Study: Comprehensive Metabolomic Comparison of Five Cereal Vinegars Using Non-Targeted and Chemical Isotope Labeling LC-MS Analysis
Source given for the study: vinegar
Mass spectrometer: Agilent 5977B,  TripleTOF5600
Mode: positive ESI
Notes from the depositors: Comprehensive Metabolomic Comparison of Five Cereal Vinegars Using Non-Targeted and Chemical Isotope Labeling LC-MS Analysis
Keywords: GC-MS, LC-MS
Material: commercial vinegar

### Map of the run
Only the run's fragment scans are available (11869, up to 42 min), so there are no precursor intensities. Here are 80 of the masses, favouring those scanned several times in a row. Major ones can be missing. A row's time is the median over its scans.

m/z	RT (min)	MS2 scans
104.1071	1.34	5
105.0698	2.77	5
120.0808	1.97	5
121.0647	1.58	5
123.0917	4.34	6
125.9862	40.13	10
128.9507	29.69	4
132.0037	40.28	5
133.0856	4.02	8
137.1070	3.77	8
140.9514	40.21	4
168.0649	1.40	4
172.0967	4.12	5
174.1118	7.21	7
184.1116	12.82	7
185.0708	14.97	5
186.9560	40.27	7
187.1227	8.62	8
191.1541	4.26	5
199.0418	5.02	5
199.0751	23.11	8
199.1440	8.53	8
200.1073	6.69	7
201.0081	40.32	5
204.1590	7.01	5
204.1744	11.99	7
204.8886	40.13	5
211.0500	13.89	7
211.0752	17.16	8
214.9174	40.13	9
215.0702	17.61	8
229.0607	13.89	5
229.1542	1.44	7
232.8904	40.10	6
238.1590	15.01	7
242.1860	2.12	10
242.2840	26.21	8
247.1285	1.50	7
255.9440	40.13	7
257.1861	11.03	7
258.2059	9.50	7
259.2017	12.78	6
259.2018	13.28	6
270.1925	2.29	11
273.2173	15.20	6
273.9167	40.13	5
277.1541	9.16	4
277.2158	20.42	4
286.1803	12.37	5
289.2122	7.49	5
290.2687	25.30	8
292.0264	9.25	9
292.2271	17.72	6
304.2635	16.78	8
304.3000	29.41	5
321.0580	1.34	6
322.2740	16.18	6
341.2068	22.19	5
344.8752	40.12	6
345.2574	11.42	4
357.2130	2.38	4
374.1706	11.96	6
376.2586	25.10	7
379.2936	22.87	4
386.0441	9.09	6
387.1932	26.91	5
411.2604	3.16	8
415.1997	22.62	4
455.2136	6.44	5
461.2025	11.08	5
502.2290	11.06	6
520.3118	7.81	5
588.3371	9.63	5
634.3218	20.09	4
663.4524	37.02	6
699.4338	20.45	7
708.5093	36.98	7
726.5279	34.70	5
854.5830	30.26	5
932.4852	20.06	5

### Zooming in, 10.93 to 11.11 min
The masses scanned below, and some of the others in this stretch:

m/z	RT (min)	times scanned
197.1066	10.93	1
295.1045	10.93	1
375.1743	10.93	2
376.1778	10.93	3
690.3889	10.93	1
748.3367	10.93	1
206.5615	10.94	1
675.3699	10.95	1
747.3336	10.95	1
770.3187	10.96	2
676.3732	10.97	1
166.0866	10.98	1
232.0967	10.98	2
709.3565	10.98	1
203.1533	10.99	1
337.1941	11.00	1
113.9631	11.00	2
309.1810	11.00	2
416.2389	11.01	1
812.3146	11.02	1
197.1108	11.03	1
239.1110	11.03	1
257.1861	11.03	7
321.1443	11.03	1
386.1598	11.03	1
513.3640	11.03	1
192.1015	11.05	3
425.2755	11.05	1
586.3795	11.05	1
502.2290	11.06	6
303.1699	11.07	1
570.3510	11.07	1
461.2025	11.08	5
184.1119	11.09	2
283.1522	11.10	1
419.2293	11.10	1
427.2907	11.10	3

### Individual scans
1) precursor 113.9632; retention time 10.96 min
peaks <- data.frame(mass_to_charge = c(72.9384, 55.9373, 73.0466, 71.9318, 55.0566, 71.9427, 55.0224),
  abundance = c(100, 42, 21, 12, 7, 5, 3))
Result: Reads as inorganic or metal-containing ion. Confidence 0.80.

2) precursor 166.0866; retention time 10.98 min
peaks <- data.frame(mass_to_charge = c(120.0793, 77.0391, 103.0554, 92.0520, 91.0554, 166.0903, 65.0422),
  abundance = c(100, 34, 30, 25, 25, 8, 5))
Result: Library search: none. Formula: undetermined. Mass differences fit C2H5NO2 to 91.0554. Fragments with one fitting formula: 103.0554 C8H7+, 91.0554 C7H7+, 77.0391 C6H5+.

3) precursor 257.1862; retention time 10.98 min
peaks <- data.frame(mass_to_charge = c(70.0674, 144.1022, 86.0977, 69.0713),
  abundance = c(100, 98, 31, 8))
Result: Ion formula C13H25N2O3+; adduct and structure open. Confidence 0.99.
Peak assignments:
144.1022: C7H14NO2+
86.0977: C5H12N+

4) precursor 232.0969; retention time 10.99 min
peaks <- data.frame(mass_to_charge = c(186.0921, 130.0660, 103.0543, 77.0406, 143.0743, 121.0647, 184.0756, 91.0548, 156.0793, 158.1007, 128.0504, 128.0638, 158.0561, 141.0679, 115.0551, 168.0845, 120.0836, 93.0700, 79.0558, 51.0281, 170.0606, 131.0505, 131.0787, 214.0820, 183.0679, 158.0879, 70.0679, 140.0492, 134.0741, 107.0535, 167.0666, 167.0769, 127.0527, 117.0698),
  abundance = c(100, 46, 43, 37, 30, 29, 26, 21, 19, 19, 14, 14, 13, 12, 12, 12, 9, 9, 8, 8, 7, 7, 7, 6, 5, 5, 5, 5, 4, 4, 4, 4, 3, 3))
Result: Ion formula C13H14NO3+; adduct and structure open. Confidence 1.00.
Peak assignments:
186.0921: C12H12NO+ (CH2O2 lost)
184.0756: C12H10NO+ (CH4O2 lost)
170.0606: C11H8NO+ (C2H6O2 lost)
140.0492: C10H6N+ (C3H8O3 lost)
131.0505: C9H7O+
130.0660: C9H8N+
128.0504: C9H6N+
121.0647: C8H9O+
115.0551: C9H7+
103.0543: C8H7+
93.0700: C7H9+
91.0548: C7H7+

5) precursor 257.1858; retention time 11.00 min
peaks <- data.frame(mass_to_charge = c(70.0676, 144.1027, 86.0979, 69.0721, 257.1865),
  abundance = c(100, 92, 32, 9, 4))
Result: Ion formula C13H25N2O3+; adduct and structure open. Much of the strong signal is not assigned to this ion.

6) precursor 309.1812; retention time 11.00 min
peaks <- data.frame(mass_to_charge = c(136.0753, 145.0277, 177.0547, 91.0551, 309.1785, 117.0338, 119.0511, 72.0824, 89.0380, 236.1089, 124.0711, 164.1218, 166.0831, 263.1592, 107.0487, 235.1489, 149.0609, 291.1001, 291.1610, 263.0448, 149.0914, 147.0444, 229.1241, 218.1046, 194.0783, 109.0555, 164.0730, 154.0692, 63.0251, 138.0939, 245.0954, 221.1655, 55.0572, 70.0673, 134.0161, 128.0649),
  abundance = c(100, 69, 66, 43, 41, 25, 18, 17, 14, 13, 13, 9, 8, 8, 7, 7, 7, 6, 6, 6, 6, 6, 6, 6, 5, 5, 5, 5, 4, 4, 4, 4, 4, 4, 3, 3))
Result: Likely formula C16H24N2O4 ([M+H]+, ion C16H25N2O4+). Confidence 0.92.
Peak assignments:
309.1785: C16H25N2O4+ precursor
229.1241: C15H17O2+
221.1655: C13H21N2O+ (C3H4O3 lost)
177.0547: C10H9O3+
149.0914: C5H13N2O3+
149.0609: C9H9O2+
147.0444: C9H7O2+
145.0277: C9H5O2+
136.0753: C8H10NO+
117.0338: C8H5O+
107.0487: C7H7O+
91.0551: C7H7+
89.0380: C7H5+

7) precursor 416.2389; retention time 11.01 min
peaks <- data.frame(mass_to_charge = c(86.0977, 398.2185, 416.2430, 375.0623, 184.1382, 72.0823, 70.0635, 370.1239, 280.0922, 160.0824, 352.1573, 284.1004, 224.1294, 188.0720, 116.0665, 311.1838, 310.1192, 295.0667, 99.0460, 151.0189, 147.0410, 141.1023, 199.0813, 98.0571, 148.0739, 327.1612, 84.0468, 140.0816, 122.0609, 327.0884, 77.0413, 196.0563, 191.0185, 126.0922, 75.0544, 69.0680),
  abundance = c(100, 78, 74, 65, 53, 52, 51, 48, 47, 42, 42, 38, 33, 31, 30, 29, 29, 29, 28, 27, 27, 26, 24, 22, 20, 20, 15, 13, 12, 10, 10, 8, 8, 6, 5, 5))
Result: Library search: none. Formula: undetermined. Fragments with one fitting formula: 126.0922 C7H12NO+, 122.0609 C7H8NO+, 86.0977 C5H12N+.

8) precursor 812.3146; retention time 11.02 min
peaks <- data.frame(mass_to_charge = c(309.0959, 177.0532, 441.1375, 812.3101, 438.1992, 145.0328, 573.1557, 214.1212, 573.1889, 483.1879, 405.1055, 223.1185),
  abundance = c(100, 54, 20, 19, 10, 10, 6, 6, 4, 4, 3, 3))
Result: Ion formula probably C34H54NO21+. Confidence 0.57.
Peak assignments:
812.3101: C34H54NO21+ precursor
441.1375: C20H25O11+
438.1992: C18H32NO11+
309.0959: C15H17O7+
214.1212: C14H16NO+

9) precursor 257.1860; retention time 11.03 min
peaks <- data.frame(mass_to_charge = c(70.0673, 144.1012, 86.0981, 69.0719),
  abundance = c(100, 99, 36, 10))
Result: Ion formula C13H25N2O3+; adduct and structure open. Much of the strong signal is not assigned to this ion.

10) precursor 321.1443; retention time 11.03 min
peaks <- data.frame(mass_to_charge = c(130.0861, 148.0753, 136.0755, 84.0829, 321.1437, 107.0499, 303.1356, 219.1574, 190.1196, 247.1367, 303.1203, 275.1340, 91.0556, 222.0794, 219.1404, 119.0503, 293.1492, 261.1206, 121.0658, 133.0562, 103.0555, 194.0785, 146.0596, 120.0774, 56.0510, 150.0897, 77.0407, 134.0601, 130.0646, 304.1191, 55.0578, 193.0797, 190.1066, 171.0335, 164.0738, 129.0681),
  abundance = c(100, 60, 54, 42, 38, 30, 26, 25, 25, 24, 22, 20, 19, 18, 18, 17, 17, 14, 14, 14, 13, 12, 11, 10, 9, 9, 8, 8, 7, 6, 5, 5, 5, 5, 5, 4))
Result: Likely formula C16H20N2O5 ([M+H]+, ion C16H21N2O5+). Confidence 0.95.
Peak assignments:
321.1437: C16H21N2O5+ precursor
304.1191: C16H18NO5+ (NH3 lost)
303.1356: C16H19N2O4+ (H2O lost)
293.1492: C15H21N2O4+ (CO lost)
190.1066: C8H16NO4+
148.0753: C9H10NO+
146.0596: C9H8NO+
136.0755: C8H10NO+
134.0601: C8H8NO+
130.0861: C6H12NO2+
130.0646: C9H8N+
121.0658: C8H9O+
119.0503: C8H7O+
107.0499: C7H7O+
103.0555: C8H7+
91.0556: C7H7+

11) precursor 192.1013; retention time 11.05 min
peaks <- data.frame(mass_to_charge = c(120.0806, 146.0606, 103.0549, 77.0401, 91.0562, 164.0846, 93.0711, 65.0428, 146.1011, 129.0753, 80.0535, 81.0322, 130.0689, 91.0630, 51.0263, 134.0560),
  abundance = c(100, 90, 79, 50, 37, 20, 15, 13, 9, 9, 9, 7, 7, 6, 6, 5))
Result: Ion formula C11H14NO2+; adduct and structure open. Confidence 0.90.
Peak assignments:
146.0606: C9H8NO+ (C2H6O lost)
120.0806: C8H10N+ (C3H4O2 lost)
103.0549: C8H7+ (C3H7NO2 lost)
93.0711: C7H9+ (C4H5NO2 lost)

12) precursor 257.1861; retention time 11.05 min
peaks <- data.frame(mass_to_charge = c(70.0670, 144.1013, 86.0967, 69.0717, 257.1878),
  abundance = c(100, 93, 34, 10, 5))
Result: Ion formula C13H25N2O3+; adduct and structure open. Confidence 0.99. Likely class: Carboxylic acids and derivatives.
Peak assignments:
257.1878: C13H25N2O3+ precursor
144.1013: C7H14NO2+
86.0967: C5H12N+

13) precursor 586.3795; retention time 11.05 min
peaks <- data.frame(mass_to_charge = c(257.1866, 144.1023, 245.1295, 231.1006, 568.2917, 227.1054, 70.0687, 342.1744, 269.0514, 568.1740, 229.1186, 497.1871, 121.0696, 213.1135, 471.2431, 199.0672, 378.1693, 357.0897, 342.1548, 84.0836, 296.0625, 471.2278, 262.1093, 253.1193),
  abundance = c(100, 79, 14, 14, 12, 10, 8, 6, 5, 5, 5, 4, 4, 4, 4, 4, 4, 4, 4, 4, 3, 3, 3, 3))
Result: Ion formula probably C28H52N5O8+. Confidence 0.57.
Peak assignments:
471.2431: C21H35N4O8+
269.0514: C9H9N4O6+
257.1866: C13H25N2O3+
245.1295: C14H17N2O2+
229.1186: C10H17N2O4+
144.1023: C7H14NO2+

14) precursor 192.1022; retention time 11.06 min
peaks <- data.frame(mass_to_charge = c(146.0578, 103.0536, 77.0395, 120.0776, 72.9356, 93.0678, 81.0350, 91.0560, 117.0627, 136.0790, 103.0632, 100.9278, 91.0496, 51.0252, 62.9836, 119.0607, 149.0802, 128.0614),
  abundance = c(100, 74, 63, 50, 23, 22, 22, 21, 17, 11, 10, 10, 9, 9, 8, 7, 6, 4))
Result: Ion formula C11H14NO2+; adduct and structure open. Much of the strong signal is not assigned to this ion.

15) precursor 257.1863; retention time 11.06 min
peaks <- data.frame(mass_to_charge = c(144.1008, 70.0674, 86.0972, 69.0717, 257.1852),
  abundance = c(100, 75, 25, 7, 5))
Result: [M+H]+ of C13H24N2O3; a weak lead is CCOC(=O)C1CCCN1C(=O)C(N)C(C)CC or something close to it. Confidence 0.52.
Structure candidates for C13H24N2O3 [M+H]+, most likely first:
CCOC(=O)C1CCCN1C(=O)C(N)C(C)CC, p=0.45
something else, p=0.55
Peak assignments:
257.1852: C13H25N2O3+ precursor
144.1008: C7H14NO2+
86.0972: C5H12N+

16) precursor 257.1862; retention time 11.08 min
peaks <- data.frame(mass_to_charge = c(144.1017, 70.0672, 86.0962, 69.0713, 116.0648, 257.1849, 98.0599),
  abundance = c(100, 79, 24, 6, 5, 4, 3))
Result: [M+H]+ of C13H24N2O3; a weak lead is CCOC(=O)C1CCCN1C(=O)C(N)C(C)CC or something close to it. Confidence 0.52. Likely class: Carboxylic acids and derivatives.
Structure candidates for C13H24N2O3 [M+H]+, most likely first:
CCOC(=O)C1CCCN1C(=O)C(N)C(C)CC, p=0.45
something else, p=0.55
Peak assignments:
257.1849: C13H25N2O3+ precursor
144.1017: C7H14NO2+
86.0962: C5H12N+

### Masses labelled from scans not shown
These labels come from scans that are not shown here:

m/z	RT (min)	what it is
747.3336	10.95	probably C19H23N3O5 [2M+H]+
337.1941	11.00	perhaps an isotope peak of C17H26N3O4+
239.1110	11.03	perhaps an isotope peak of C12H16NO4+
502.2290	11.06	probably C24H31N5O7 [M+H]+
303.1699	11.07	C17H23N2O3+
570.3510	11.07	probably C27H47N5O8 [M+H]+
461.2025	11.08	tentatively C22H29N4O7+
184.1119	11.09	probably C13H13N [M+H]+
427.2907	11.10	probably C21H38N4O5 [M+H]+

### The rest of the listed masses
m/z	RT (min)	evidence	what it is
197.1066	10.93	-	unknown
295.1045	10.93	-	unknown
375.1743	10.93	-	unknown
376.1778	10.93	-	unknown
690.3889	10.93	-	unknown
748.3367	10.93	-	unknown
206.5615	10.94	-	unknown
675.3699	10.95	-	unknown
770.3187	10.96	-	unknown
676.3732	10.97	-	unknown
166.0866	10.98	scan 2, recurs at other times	unknown (perhaps background, or a peak's tail)
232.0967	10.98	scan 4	C13H14NO3+
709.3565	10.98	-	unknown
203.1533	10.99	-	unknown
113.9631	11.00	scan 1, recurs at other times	probably an inorganic or metal-containing ion (perhaps background, or a peak's tail)
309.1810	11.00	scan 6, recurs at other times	probably C16H24N2O4 [M+H]+ (perhaps background, or a peak's tail)
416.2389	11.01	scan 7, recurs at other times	unknown (perhaps background, or a peak's tail)
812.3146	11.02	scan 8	tentatively C34H54NO21+
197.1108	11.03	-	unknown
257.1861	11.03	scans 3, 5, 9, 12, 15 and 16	tentatively CCOC(=O)C1CCCN1C(=O)C(N)C(C)CC or an isomer, C13H24N2O3 [M+H]+
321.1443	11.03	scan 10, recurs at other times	probably C16H20N2O5 [M+H]+ (perhaps background, or a peak's tail)
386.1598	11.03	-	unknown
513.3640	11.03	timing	probably [2M+H]+ of the molecule that gives 257.1861 (tentatively CCOC(=O)C1CCCN1C(=O)C(N)C(C)CC or an isomer)
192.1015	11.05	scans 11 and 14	C11H14NO2+
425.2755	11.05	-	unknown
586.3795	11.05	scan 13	tentatively C28H52N5O8+
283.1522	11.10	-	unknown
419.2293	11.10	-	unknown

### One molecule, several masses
- At 11.03 min, 2 masses probably come from one molecule, tentatively CCOC(=O)C1CCCN1C(=O)C(N)C(C)CC or an isomer (C13H24N2O3): 257.1861 [M+H]+ and 513.3640 [2M+H]+.